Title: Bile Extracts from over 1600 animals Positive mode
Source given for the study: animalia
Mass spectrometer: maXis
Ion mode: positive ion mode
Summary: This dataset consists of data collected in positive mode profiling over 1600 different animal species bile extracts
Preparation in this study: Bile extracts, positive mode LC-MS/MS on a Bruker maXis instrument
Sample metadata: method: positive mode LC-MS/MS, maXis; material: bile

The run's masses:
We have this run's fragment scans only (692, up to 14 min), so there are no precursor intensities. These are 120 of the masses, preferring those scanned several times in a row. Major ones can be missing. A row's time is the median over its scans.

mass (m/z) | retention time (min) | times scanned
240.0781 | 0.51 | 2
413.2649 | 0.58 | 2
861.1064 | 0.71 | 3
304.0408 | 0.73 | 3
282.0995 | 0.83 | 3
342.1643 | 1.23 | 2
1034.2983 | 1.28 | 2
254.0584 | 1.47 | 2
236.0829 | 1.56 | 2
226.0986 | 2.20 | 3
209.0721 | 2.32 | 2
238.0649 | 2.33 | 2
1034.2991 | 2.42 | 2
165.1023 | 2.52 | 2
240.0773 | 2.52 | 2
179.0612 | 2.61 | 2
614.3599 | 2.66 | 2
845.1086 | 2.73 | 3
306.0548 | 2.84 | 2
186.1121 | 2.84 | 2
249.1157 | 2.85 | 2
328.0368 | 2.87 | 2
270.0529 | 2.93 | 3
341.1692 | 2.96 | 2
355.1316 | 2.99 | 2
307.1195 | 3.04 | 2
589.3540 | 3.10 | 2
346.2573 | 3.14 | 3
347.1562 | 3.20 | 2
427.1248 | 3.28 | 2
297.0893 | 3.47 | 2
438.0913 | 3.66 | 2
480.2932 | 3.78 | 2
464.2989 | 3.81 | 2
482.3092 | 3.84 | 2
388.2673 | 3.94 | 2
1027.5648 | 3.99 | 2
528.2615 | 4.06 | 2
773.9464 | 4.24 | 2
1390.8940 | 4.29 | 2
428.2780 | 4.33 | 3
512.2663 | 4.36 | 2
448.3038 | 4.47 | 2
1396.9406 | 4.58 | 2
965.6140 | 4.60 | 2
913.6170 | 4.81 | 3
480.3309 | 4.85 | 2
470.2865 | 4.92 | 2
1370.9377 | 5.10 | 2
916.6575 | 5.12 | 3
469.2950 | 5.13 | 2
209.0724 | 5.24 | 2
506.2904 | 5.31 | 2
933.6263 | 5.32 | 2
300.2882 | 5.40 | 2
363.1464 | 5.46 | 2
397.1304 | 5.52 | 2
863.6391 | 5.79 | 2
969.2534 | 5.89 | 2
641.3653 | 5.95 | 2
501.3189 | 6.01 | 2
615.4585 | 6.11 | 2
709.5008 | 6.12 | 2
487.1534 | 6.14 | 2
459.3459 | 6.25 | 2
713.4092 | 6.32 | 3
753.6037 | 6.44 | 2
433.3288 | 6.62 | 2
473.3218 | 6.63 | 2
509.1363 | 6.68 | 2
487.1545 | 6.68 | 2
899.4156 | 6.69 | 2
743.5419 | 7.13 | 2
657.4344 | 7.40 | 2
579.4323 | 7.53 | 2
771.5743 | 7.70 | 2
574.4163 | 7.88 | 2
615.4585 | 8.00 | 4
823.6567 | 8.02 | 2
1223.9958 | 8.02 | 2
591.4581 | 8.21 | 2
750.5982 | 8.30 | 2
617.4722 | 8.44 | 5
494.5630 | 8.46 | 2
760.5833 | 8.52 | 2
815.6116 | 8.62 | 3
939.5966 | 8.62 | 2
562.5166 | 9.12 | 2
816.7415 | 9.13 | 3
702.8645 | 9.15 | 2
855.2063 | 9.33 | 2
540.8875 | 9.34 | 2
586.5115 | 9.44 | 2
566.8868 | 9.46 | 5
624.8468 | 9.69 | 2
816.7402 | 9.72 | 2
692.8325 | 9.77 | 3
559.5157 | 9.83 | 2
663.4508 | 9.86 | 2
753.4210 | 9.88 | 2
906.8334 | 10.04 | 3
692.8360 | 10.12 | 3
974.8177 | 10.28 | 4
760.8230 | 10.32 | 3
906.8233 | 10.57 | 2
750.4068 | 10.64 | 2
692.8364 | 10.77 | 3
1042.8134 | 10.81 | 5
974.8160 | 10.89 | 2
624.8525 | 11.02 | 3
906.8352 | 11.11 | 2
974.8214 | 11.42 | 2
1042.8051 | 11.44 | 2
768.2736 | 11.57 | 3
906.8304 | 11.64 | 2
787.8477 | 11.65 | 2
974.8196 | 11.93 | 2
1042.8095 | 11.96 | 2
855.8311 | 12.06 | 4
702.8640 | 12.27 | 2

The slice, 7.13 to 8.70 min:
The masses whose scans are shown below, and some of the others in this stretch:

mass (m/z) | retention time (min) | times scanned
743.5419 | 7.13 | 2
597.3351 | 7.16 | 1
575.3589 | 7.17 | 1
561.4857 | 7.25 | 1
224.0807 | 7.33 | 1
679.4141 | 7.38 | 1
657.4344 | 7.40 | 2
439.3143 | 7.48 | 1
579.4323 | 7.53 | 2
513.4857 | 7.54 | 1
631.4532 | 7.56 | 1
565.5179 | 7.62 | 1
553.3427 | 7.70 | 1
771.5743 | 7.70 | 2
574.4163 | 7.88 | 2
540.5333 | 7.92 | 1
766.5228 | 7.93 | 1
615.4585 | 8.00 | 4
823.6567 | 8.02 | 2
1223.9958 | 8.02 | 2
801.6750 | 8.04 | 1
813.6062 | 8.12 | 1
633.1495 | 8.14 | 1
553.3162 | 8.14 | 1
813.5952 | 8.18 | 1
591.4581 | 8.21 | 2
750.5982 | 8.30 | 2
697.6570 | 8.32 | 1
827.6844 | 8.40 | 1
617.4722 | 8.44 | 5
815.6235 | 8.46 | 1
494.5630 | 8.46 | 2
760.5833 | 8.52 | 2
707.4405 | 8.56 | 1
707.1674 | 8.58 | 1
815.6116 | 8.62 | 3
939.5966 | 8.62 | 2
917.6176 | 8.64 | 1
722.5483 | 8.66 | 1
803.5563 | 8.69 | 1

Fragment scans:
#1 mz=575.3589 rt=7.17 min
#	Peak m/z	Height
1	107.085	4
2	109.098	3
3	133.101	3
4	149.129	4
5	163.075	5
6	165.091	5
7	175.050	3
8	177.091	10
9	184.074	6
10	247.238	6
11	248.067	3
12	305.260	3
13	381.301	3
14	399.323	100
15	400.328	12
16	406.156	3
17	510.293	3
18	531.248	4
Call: Precursor loses C6H8O6 to 399.323. No formula scored well. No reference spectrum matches.

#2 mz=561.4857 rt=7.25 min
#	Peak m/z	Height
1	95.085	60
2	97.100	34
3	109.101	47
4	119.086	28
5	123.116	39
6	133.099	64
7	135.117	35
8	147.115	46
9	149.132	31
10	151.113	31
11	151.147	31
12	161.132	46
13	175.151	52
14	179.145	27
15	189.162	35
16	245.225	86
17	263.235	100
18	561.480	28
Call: The ion is C36H65O4+. Estimated probability 1.00. Likely class: Fatty Acyls.
Fragment ions:
- 561.480: C36H65O4+ (precursor)
- 263.235: C18H31O+
- 245.225: C18H29+
- 189.162: C14H21+
- 161.132: C12H17+
- 151.147: C11H19+
- 151.113: C10H15O+
- 149.132: C11H17+
- 147.115: C11H15+
- 135.117: C10H15+
- 133.099: C10H13+
- 123.116: C9H15+
- 119.086: C9H11+
- 109.101: C8H13+
- 97.100: C7H13+
- 95.085: C7H11+

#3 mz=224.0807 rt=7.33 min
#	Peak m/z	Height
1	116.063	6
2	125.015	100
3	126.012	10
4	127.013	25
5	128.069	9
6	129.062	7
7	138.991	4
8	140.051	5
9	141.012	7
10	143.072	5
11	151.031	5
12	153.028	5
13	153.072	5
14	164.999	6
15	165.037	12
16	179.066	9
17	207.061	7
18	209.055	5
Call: [M+H]+ of C12H14ClNO, probably Norketamine, NC1(c2ccccc2Cl)CCCCC1=O. This scan alone may not settle the call. Estimated probability 0.74.
Ranked candidates for C12H14ClNO [M+H]+:
- Norketamine, NC1(c2ccccc2Cl)CCCCC1=O 74%
- other 26%
Fragment ions:
- 151.031: C9H8Cl+ (loss of C3H7NO)
- 126.012: C6H5ClN+ (loss of C6H10O)
- 125.015: C7H6Cl+ chlorobenzyl

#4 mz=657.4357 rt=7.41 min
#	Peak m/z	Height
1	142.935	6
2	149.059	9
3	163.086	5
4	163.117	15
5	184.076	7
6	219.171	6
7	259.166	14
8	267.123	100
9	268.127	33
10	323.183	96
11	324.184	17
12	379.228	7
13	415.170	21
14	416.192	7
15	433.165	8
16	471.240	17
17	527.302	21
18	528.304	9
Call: Tentatively CC(C)(C)c1cc(CCC(=O)OCC(CO)(CO)COC(=O)CCc2cc(C(C)(C)C)c(O)c(C(C)(C)C)c2)cc(C(C)(C)C)c1O (C39H60O8, [M+H]+). Estimated probability 0.61. Likely class: Benzene and substituted derivatives.
Ranked candidates for C39H60O8 [M+H]+:
- CC(C)(C)c1cc(CCC(=O)OCC(CO)(CO)COC(=O)CCc2cc(C(C)(C)C)c(O)c(C(C)(C)C)c2)cc(C(C)(C)C)c1O 61%
- CC(C)(C)c1cc(CCC(=O)OCC(C)(COC(=O)CCc2cc(C(C)(C)C)c(O)c(C(C)(C)C)c2)C(O)O)cc(C(C)(C)C)c1O 7%
- other 32%
Fragment ions:
- 527.302: C31H43O7+ (loss of C8H18O)
- 471.240: C27H35O7+ (loss of C12H26O)
- 415.170: C23H27O7+
- 323.183: C18H27O5+
- 267.123: C14H19O5+
- 259.166: C17H23O2+
- 149.059: C9H9O2+

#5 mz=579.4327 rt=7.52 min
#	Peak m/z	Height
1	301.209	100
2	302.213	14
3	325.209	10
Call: Ion formula probably C36H60NaO4+. Another ion of the same compound would help confirm this. Much of the strong signal is not assigned to this ion.

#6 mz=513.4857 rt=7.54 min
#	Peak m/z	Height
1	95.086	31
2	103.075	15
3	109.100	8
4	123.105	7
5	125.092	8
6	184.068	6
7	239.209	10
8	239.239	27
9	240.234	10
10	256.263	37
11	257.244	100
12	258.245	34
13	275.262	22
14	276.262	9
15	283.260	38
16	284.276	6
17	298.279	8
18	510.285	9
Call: Ion formula probably C32H65O4+. Another ion of the same compound would help confirm this. Estimated probability 0.55.
Fragment ions:
- 283.260: C18H35O2+
- 257.244: C16H33O2+
- 239.239: C16H31O+
- 109.100: C8H13+
- 103.075: C5H11O2+
- 95.086: C7H11+

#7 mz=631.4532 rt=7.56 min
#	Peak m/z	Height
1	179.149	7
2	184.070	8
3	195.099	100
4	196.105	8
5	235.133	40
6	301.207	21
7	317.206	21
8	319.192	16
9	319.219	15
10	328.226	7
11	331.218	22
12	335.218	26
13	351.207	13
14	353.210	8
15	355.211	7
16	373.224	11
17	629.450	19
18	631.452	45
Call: C36H64NaO7+; most likely C36H64O7 as [M+Na]+. No structure assigned. Estimated probability 0.86. Likely class: Fatty Acyls. This scan alone may not settle the call.
Fragment ions:
- 631.452: C36H64NaO7+ (precursor)
- 373.224: C19H33O7+
- 319.192: C19H27O4+
- 317.206: C18H30NaO3+
- 235.133: C14H19O3+
- 195.099: C9H16NaO3+

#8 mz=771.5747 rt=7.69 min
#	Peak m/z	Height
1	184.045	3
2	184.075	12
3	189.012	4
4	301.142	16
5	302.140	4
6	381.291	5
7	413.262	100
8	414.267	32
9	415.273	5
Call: Ion formula probably C40H83O13+. This scan alone may not settle the call. Much of the strong signal is not assigned to this ion.

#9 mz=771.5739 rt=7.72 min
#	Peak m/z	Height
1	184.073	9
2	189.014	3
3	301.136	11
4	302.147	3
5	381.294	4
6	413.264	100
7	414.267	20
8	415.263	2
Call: Ion formula probably C40H83O13+. This scan alone may not settle the call. Estimated probability 0.64.
Ranked candidates for C40H82O13 [M+H]+:
- CCCCCCCCCCCCCCCCOCCOCCOCCOCCOCCOCCOCCOCCOCCOCCOCCOCCO 25%
- other 75%
Fragment ions:
- 413.264: C26H37O4+

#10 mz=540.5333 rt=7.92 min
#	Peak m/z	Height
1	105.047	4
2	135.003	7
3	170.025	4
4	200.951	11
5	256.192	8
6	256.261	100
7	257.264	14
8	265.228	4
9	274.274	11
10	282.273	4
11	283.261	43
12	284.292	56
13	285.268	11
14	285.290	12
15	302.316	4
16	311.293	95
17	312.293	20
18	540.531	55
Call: The ion is C34H70NO3+. Estimated probability 0.99.
Fragment ions:
- 540.531: C34H70NO3+ (precursor)
- 311.293: C20H39O2+
- 284.292: C18H38NO+
- 283.261: C18H35O2+
- 274.274: C16H36NO2+
- 256.261: C16H34NO+

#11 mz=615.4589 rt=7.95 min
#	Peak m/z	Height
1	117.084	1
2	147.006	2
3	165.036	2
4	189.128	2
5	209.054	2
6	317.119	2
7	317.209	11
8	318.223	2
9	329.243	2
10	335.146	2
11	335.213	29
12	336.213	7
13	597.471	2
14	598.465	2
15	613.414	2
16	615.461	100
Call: Ion formula probably C36H64NaO6+. This scan alone may not settle the call.

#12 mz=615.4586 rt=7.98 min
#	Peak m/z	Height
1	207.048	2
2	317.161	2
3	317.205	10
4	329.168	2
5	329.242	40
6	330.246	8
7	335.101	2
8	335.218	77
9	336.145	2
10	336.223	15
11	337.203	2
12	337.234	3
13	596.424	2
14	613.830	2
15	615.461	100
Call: Ion formula probably C36H64NaO6+. Estimated probability 0.53.
Ranked candidates for C36H64O6 [M+Na]+:
- 12-(12-hydroxy-2-oxooctadec-9-enoyl)oxyoctadec-9-enoic acid, CCCCCCC(O)CC=CCCCCCCC(=O)C(=O)OC(CC=CCCCCCCCC(=O)O)CCCCCC 7%
- CCCCCCCCC=CCCCCCCC(OC(=O)CCCCCCCC=CCCCCCCCC(=O)O)C(=O)O 4%
- CCCCCC=CCC=CCCCCCCCC(=O)OC(CCCCC)C(O)C=CC(O)CCCCCCCC(=O)O (in silico) 4%
- other 85%
Fragment ions:
- 615.461: C36H64NaO6+ (precursor)
- 329.242: C20H34NaO2+
- 317.205: C18H30NaO3+

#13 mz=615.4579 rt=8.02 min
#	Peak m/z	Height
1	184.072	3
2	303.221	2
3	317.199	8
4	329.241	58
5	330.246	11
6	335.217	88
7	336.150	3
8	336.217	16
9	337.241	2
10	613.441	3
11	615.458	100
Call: Ion formula probably C36H64NaO6+. Estimated probability 0.53.
Ranked candidates for C36H64O6 [M+Na]+:
- 12-(12-hydroxy-2-oxooctadec-9-enoyl)oxyoctadec-9-enoic acid, CCCCCCC(O)CC=CCCCCCCC(=O)C(=O)OC(CC=CCCCCCCCC(=O)O)CCCCCC 7%
- CCCCCCCCC=CCCCCCCC(OC(=O)CCCCCCCC=CCCCCCCCC(=O)O)C(=O)O 4%
- CCCCCC=CCC=CCCCCCCCC(=O)OC(CCCCC)C(O)C=CC(O)CCCCCCCC(=O)O (in silico) 4%
- other 85%
Fragment ions:
- 615.458: C36H64NaO6+ (precursor)
- 329.241: C20H34NaO2+

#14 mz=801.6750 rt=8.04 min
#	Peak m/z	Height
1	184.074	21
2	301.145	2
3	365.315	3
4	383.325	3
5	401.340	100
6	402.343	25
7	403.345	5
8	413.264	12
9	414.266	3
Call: The ion is C54H89O4+. Estimated probability 1.00. Likely class: Steroids and steroid derivatives.
Fragment ions:
- 413.264: C26H37O4+
- 401.340: C27H45O2+

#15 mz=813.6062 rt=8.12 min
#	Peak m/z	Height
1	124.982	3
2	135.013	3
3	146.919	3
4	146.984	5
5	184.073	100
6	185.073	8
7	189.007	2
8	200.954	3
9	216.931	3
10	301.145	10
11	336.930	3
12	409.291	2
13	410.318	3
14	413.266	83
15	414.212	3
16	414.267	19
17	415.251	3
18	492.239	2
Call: Ion formula probably C45H86N2O8P+.
Fragment ions:
- 146.984: C4H4O4P+

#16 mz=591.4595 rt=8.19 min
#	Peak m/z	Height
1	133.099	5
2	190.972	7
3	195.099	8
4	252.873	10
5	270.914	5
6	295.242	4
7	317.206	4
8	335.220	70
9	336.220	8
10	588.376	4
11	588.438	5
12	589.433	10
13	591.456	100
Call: Ion formula probably C36H63O6+. This scan alone may not settle the call. Estimated probability 0.79.
Fragment ions:
- 591.456: C36H63O6+ (precursor)
- 335.220: C20H31O4+
- 295.242: C22H31+
- 195.099: C11H15O3+
- 133.099: C10H13+

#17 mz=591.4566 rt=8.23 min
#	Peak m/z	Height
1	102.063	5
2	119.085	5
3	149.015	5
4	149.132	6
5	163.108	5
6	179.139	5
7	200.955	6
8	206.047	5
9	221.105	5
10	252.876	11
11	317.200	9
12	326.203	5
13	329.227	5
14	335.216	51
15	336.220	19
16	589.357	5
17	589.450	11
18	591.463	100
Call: Ion formula probably C36H63O6+. This scan alone may not settle the call.

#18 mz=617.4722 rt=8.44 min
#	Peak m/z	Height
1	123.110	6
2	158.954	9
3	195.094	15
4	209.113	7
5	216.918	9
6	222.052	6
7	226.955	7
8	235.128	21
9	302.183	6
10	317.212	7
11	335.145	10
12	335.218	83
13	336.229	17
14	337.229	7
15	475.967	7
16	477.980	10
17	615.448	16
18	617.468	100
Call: C36H66NaO6+; most likely C36H66O6 as [M+Na]+. No structure assigned. Estimated probability 0.83. Likely class: Fatty Acyls. This scan alone may not settle the call.
Fragment ions:
- 617.468: C36H66NaO6+ (precursor)
- 317.212: C20H29O3+
- 235.128: C12H20NaO3+
- 209.113: C10H18NaO3+

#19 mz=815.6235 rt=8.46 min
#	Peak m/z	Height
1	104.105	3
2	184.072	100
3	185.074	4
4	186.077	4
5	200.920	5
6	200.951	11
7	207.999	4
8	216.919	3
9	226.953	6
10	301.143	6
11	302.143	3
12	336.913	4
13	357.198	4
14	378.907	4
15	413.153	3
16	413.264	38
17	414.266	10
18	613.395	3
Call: Ion formula probably C45H88N2O8P+.
Fragment ions:
- 184.072: C5H15NO4P+

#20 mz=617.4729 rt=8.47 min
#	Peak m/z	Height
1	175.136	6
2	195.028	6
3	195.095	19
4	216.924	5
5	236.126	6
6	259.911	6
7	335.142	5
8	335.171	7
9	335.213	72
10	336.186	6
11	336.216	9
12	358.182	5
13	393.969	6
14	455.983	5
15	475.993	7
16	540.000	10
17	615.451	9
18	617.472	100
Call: The ion is C36H66NaO6+. This scan alone may not settle the call.

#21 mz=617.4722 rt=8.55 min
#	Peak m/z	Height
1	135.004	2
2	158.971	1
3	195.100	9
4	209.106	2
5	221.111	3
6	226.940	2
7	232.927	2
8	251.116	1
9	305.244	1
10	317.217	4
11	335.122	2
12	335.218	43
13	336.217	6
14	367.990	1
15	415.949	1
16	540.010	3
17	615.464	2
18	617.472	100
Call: C36H66NaO6+; most likely C36H66O6 as [M+Na]+. No structure assigned. Estimated probability 0.83. Likely class: Fatty Acyls. This scan alone may not settle the call.
Fragment ions:
- 617.472: C36H66NaO6+ (precursor)
- 135.004: C5H4NaO3+

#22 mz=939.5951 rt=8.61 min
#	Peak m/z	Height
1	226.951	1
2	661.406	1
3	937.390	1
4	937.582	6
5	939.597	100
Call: Ion formula probably C51H88O13P+. This scan alone may not settle the call.

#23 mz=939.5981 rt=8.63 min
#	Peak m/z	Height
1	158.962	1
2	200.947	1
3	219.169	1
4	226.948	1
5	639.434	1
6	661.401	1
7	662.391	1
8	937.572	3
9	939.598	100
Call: Ion formula probably C51H88O13P+. This scan alone may not settle the call.

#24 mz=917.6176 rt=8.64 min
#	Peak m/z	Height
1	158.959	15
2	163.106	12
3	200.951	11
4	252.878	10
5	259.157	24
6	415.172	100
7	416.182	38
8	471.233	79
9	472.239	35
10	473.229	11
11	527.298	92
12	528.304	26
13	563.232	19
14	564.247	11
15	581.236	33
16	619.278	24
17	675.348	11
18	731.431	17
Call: Ion formula probably C56H85O10+. Estimated probability 0.58.
Ranked candidates for C56H84O10 [M+H]+:
- CC(C)(C)c1cc(CCC(=O)OCC(CO)(COC(=O)CCc2cc(C(C)(C)C)c(O)c(C(C)(C)C)c2)COC(=O)CCc2cc(C(C)(C)C)c(O)c(C(C)(C)C)c2)cc(C(C)(C)C)c1O 41%
- other 59%
Fragment ions:
- 675.348: C40H51O9+
- 581.236: C32H37O10+
- 563.232: C32H35O9+
- 527.298: C31H43O7+

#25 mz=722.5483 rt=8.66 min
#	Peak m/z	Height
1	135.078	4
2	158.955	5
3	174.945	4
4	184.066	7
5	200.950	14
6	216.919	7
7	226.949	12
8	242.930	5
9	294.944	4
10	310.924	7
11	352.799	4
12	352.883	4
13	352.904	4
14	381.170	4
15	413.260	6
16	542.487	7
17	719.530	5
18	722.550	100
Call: Ion formula probably C42H76NO8+. This scan alone may not settle the call.

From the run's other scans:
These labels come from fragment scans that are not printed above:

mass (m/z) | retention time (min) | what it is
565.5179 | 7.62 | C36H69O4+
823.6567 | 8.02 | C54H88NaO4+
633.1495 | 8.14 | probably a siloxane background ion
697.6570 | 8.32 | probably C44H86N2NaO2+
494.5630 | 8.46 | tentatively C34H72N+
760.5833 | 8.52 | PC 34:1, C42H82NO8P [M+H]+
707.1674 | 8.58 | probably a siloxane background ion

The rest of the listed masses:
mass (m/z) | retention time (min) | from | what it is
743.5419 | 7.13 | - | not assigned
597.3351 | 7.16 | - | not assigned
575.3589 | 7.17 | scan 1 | not assigned
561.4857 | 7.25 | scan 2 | C36H65O4+
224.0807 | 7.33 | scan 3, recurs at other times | likely Norketamine, C12H14ClNO [M+H]+ (perhaps background, or a peak's tail)
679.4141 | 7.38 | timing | probably [M+Na]+ of the molecule that gives 657.4344 (C39H60O8), usually a lab contaminant
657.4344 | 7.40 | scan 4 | tentatively CC(C)(C)c1cc(CCC(=O)OCC(CO)(CO)COC(=O)CCc2cc(C(C)(C)C)c(O)c(C(C)(C)C)c2)cc(C(C)(C)C)c1O, C39H60O8 [M+H]+, usually a lab contaminant
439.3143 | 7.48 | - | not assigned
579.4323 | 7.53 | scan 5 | tentatively C36H60NaO4+ (the spectrum may be mixed)
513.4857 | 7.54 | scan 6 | tentatively C32H65O4+
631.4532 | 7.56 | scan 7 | probably C36H64O7 [M+Na]+
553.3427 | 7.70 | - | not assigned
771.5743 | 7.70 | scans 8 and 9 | tentatively C40H83O13+ (the spectrum may be mixed)
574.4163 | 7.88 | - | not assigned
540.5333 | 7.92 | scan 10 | C34H70NO3+
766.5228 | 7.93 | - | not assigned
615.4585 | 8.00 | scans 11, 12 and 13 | tentatively C36H64NaO6+
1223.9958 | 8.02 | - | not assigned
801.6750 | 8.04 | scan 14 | C54H89O4+
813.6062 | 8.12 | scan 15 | tentatively C45H86N2O8P+
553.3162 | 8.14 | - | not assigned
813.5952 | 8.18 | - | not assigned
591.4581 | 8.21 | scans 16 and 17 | tentatively C36H63O6+
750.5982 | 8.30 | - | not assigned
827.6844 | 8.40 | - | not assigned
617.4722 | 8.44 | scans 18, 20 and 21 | probably C36H66O6 [M+Na]+
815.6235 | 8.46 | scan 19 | tentatively C45H88N2O8P+
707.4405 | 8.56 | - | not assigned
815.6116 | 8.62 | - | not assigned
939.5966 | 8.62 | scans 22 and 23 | tentatively C51H88O13P+
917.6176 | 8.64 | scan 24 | tentatively C56H85O10+
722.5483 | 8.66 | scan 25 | tentatively C42H76NO8+
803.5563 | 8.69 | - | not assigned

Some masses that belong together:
- At 7.40 min, 2 masses probably come from one molecule, tentatively CC(C)(C)c1cc(CCC(=O)OCC(CO)(CO)COC(=O)CCc2cc(C(C)(C)C)c(O)c(C(C)(C)C)c2)cc(C(C)(C)C)c1O (C39H60O8), usually a lab contaminant: 657.4344 [M+H]+ and 679.4141 [M+Na]+.